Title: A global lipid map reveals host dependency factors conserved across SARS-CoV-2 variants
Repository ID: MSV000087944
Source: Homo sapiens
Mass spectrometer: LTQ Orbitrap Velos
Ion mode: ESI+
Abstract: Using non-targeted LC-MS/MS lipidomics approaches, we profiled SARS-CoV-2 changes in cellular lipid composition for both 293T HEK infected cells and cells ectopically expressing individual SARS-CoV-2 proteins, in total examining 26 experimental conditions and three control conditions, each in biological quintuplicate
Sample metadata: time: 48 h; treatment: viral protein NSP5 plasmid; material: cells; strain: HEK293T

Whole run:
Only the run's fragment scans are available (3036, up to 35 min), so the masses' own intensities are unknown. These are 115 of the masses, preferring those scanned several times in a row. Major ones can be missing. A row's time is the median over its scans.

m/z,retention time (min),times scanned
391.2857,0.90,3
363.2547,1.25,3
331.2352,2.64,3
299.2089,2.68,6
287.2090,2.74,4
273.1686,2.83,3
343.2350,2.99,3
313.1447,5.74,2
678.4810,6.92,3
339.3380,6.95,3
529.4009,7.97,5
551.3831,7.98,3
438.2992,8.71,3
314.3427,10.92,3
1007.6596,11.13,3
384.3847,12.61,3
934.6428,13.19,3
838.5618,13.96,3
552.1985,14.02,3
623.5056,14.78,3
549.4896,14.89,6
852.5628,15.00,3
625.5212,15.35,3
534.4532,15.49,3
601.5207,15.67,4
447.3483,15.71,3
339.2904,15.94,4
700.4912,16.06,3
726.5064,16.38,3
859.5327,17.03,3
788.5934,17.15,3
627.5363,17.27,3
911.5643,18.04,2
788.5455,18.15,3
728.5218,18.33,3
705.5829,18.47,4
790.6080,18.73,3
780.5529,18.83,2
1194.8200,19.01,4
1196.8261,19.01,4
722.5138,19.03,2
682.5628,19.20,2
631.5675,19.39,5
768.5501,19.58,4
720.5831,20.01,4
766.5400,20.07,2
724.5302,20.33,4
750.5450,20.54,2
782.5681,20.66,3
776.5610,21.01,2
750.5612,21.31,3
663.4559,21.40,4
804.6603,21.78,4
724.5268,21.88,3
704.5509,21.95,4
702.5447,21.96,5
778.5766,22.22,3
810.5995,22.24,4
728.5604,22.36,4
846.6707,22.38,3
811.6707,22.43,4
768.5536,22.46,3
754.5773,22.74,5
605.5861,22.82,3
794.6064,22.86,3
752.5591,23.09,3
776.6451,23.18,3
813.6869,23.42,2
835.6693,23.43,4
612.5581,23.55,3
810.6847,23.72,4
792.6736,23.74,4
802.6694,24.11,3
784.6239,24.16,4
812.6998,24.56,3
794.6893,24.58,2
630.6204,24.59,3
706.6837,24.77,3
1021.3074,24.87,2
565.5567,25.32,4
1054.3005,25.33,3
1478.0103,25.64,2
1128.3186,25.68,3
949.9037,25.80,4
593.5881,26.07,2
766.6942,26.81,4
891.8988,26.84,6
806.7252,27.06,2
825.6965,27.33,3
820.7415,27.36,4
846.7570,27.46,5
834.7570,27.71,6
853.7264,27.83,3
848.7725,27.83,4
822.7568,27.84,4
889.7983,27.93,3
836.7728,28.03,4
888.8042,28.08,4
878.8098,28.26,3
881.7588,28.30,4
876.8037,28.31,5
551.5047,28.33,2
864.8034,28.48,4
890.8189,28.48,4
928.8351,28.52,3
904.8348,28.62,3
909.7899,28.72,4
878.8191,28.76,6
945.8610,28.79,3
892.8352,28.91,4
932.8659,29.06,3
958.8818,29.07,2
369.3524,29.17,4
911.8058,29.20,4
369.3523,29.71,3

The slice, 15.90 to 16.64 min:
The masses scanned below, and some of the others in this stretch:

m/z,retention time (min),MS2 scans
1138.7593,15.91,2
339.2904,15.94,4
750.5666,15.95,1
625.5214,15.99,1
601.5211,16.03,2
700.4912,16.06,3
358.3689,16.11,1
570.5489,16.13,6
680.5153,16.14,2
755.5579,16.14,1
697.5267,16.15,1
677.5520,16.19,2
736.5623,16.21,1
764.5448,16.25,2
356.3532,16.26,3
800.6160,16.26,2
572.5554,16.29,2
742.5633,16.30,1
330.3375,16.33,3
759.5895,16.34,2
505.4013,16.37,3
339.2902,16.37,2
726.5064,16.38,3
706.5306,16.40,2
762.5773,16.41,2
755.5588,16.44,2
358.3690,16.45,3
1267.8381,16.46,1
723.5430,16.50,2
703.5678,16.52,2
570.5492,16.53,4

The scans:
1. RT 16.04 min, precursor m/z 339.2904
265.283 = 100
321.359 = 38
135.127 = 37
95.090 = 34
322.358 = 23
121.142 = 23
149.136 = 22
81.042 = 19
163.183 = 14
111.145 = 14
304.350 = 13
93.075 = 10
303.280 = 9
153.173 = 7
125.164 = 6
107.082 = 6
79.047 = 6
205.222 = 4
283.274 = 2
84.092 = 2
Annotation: The ion is C21H39O3+. A better scan would help confirm this. Some main peaks are unassigned, so the spectrum may be mixed.

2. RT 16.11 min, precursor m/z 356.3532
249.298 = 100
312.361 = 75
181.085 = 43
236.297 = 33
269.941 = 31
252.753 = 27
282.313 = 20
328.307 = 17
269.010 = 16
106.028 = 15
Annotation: Ion formula probably C22H46NO2+. Some main peaks are unassigned, so the spectrum may be mixed.

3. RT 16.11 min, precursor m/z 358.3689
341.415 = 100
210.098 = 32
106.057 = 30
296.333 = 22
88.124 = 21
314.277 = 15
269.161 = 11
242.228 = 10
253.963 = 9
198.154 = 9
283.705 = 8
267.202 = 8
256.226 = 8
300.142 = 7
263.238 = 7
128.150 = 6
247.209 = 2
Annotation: The ion is C22H48NO2+.

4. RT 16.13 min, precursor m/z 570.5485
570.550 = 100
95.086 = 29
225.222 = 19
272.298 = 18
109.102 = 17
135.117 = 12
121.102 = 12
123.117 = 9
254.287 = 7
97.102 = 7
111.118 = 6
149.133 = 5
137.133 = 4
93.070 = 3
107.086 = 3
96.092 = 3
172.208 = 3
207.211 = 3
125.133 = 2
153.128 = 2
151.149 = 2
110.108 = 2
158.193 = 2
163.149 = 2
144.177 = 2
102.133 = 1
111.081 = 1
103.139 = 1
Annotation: Fragments with one fitting formula: 163.149 C12H19+, 153.128 C10H17O+, 151.149 C11H19+, 149.133 C11H17+, 137.133 C10H17+, 135.117 C10H15+, 125.133 C9H17+, 123.117 C9H15+, 121.102 C9H13+, 111.118 C8H15+, 109.102 C8H13+, 107.086 C8H11+, 97.102 C7H13+, 95.086 C7H11+, 93.070 C7H9+.

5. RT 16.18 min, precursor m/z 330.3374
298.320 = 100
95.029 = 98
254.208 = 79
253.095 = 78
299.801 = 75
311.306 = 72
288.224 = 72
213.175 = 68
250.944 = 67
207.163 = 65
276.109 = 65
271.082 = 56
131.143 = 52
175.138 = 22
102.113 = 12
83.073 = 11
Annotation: Ion formula probably C20H44NO2+. Some main peaks are unassigned, so the spectrum may be mixed.

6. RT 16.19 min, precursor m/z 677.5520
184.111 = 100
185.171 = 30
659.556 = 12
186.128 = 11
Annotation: Ion formula probably C45H73O4+.

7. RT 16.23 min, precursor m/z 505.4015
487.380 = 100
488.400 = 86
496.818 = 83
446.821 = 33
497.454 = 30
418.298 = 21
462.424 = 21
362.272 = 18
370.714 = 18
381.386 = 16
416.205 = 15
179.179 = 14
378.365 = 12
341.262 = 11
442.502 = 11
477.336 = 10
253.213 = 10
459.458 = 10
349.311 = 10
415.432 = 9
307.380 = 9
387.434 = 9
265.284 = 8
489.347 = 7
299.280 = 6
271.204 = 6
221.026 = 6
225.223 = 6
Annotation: Ion formula probably C30H53N2O4+. A better scan would help confirm this. Some main peaks are unassigned, so the spectrum may be mixed.

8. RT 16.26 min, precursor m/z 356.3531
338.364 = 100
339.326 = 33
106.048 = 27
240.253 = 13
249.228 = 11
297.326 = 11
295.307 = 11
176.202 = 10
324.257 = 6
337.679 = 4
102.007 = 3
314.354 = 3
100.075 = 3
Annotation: Ion formula probably C22H46NO2+. Some main peaks are unassigned, so the spectrum may be mixed.

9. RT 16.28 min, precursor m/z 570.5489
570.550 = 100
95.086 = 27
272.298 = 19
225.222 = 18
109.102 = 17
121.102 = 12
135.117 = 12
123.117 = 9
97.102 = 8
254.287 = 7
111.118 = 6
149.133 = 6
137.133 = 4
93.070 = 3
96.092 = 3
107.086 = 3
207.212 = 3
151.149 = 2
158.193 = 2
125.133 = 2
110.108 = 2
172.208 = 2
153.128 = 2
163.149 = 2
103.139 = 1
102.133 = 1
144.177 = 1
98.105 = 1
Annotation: Fragments with one fitting formula: 163.149 C12H19+, 153.128 C10H17O+, 151.149 C11H19+, 149.133 C11H17+, 137.133 C10H17+, 135.117 C10H15+, 125.133 C9H17+, 123.117 C9H15+, 121.102 C9H13+, 111.118 C8H15+, 109.102 C8H13+, 107.086 C8H11+, 97.102 C7H13+, 95.086 C7H11+, 93.070 C7H9+.

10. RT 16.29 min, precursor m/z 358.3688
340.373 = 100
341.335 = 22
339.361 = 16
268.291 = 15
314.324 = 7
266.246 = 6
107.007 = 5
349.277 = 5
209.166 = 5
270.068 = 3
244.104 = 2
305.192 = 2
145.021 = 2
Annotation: Ion formula probably C22H48NO2+. Some main peaks are unassigned, so the spectrum may be mixed.

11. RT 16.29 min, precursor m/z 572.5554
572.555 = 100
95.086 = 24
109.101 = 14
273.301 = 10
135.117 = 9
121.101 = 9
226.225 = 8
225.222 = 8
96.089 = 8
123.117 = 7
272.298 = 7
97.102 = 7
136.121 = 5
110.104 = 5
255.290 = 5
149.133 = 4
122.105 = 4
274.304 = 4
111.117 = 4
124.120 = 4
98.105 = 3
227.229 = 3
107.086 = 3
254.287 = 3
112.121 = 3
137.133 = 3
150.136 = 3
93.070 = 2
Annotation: Fragments with one fitting formula: 149.133 C11H17+, 137.133 C10H17+, 135.117 C10H15+, 123.117 C9H15+, 121.101 C9H13+, 111.117 C8H15+, 109.101 C8H13+, 107.086 C8H11+, 97.102 C7H13+, 95.086 C7H11+, 93.070 C7H9+.

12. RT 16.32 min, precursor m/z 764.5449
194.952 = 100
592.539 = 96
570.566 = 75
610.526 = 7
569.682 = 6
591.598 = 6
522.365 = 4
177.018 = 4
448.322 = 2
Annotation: Ion formula probably C40H79NO10P+. A better scan would help confirm this.

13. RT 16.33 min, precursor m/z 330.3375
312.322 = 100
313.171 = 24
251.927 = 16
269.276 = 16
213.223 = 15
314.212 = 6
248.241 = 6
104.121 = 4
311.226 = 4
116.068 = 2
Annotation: Ion formula probably C20H44NO2+. Some main peaks are unassigned, so the spectrum may be mixed.

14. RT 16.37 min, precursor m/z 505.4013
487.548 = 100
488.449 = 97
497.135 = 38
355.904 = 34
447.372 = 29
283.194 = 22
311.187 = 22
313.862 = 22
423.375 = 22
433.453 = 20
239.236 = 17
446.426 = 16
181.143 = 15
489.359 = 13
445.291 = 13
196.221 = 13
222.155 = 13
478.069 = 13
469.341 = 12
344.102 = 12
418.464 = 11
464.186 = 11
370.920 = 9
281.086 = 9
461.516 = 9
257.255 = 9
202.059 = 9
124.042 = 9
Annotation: Ion formula probably C30H53N2O4+. A better scan would help confirm this. Some main peaks are unassigned, so the spectrum may be mixed.

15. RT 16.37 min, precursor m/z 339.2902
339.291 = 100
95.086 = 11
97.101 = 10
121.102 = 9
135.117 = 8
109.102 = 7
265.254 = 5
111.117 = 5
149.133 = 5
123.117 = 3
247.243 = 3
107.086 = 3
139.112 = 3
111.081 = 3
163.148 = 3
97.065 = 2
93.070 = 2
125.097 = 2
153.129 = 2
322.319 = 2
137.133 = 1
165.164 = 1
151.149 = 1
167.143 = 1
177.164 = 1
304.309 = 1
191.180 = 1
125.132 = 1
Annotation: Likely formula C21H40O4 ([M+H-H2O]+, ion C21H39O3+). Estimated probability 0.84.
Annotated peaks: m/z 93.070 C7H9+; m/z 95.086 C7H11+; m/z 97.065 C6H9O+; m/z 97.101 C7H13+; m/z 107.086 C8H11+; m/z 109.102 C8H13+; m/z 111.081 C7H11O+; m/z 111.117 C8H15+; m/z 121.102 C9H13+; m/z 123.117 C9H15+; m/z 125.097 C8H13O+; m/z 125.132 C9H17+; m/z 135.117 C10H15+; m/z 137.133 C10H17+; m/z 139.112 C9H15O+; m/z 149.133 C11H17+ loss of C10H22O3; m/z 151.149 C11H19+ loss of C10H20O3; m/z 153.129 C10H17O+ loss of C11H22O2; m/z 163.148 C12H19+ loss of C9H20O3; m/z 165.164 C12H21+ loss of C9H18O3; m/z 167.143 C11H19O+ loss of C10H20O2; m/z 177.164 C13H21+ loss of C8H18O3; m/z 191.180 C14H23+ loss of C7H16O3; m/z 247.243 C18H31+ loss of C3H8O3; m/z 265.254 C18H33O+ loss of C3H6O2; m/z 339.291 C21H39O3+ precursor

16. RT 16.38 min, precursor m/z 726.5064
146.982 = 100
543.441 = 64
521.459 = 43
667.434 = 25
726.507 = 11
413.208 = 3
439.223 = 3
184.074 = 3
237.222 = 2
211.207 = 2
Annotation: Likely formula C38H74NO8P ([M+Na]+, ion C38H74NNaO8P+). Estimated probability 0.87. Likely class: Glycerophospholipids.
Annotated peaks: m/z 146.982 C2H5NaO4P+; m/z 521.459 C33H61O4+; m/z 667.434 C35H65NaO8P+ loss of C3H9N; m/z 726.507 C38H74NNaO8P+ precursor

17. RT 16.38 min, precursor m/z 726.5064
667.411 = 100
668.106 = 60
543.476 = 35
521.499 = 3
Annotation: Ion formula probably C38H74NNaO8P+. A better scan would help confirm this. Some main peaks are unassigned, so the spectrum may be mixed.

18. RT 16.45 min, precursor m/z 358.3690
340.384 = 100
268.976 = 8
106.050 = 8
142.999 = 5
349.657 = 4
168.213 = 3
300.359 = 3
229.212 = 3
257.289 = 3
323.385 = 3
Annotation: Ion formula probably C22H48NO2+.

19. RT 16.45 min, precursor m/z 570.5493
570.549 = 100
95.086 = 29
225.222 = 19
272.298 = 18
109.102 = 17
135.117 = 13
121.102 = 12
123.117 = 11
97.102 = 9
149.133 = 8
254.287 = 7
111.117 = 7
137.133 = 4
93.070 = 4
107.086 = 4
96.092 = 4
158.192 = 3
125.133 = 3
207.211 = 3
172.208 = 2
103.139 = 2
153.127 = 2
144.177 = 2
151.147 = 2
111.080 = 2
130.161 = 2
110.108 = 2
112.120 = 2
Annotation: Fragments with one fitting formula: 149.133 C11H17+, 137.133 C10H17+, 135.117 C10H15+, 125.133 C9H17+, 123.117 C9H15+, 121.102 C9H13+, 111.117 C8H15+, 109.102 C8H13+, 107.086 C8H11+, 97.102 C7H13+, 95.086 C7H11+, 93.070 C7H9+.

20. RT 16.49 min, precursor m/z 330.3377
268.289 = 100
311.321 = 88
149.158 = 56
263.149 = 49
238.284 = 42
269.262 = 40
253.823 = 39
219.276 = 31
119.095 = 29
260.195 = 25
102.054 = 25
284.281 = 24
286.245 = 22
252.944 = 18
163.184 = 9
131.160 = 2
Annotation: Ion formula probably C20H44NO2+. Some main peaks are unassigned, so the spectrum may be mixed.

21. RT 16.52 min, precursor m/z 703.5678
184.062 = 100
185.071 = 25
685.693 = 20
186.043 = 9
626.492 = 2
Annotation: Ion formula probably C47H75O4+. A better scan would help confirm this. Some main peaks are unassigned, so the spectrum may be mixed.

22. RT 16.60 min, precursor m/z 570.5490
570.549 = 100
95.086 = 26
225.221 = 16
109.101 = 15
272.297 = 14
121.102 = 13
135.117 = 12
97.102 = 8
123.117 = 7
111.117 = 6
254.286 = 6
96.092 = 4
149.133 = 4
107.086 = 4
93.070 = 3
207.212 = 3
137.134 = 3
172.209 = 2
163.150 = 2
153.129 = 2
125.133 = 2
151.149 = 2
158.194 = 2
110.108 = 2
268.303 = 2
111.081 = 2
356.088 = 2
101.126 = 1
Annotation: Ion formula probably C35H72NO4+. A better scan would help confirm this. Estimated probability 0.72.
Annotated peaks: m/z 93.070 C7H9+; m/z 95.086 C7H11+; m/z 97.102 C7H13+; m/z 107.086 C8H11+; m/z 109.101 C8H13+; m/z 111.081 C7H11O+; m/z 111.117 C8H15+; m/z 121.102 C9H13+; m/z 123.117 C9H15+; m/z 125.133 C9H17+; m/z 135.117 C10H15+; m/z 137.134 C10H17+; m/z 149.133 C11H17+; m/z 151.149 C11H19+; m/z 153.129 C10H17O+; m/z 163.150 C12H19+; m/z 207.212 C15H27+; m/z 225.221 C15H29O+; m/z 254.286 C17H36N+; m/z 570.549 C35H72NO4+ precursor

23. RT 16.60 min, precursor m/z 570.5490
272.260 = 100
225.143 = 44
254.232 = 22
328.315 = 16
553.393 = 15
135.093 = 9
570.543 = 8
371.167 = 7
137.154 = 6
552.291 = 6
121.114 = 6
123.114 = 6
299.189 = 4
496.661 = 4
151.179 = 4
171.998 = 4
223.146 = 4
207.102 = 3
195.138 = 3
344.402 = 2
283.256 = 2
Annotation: Ion formula probably C35H72NO4+. A better scan would help confirm this. Estimated probability 0.74.
Annotated peaks: m/z 272.260 C16H34NO2+; m/z 570.543 C35H72NO4+ precursor

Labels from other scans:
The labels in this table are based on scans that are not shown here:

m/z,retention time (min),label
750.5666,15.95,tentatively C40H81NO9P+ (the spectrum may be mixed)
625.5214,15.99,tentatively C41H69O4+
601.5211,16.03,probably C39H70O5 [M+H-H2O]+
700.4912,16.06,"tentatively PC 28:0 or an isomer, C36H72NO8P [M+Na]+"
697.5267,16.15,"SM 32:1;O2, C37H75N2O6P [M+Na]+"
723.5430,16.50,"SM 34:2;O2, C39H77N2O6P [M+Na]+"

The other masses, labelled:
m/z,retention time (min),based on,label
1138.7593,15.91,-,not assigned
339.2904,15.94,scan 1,probably C21H39O3+ (the spectrum may be mixed)
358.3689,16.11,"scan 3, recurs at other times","probably C22H48NO2+ (perhaps background, or a peak's tail)"
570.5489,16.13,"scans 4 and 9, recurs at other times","not assigned (perhaps background, or a peak's tail)"
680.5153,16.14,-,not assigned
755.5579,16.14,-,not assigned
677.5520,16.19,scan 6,tentatively C45H73O4+
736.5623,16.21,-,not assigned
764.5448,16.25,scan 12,tentatively C40H79NO10P+
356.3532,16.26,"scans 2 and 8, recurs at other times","tentatively C22H46NO2+ (the spectrum may be mixed) (perhaps background, or a peak's tail)"
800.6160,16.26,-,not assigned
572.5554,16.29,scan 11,not assigned
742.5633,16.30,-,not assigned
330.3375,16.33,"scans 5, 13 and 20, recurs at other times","tentatively C20H44NO2+ (the spectrum may be mixed) (perhaps background, or a peak's tail)"
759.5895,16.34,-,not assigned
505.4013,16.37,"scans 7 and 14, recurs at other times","tentatively C30H53N2O4+ (the spectrum may be mixed) (perhaps background, or a peak's tail)"
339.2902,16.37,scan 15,probably C21H40O4 [M+H-H2O]+
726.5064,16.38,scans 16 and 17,probably C38H74NO8P [M+Na]+
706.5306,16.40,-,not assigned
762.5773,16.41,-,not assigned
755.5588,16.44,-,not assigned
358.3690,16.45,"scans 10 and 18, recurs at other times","tentatively C22H48NO2+ (the spectrum may be mixed) (perhaps background, or a peak's tail)"
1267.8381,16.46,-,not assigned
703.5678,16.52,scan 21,tentatively C47H75O4+ (the spectrum may be mixed)
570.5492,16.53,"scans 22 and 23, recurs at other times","tentatively C35H72NO4+ (perhaps background, or a peak's tail)"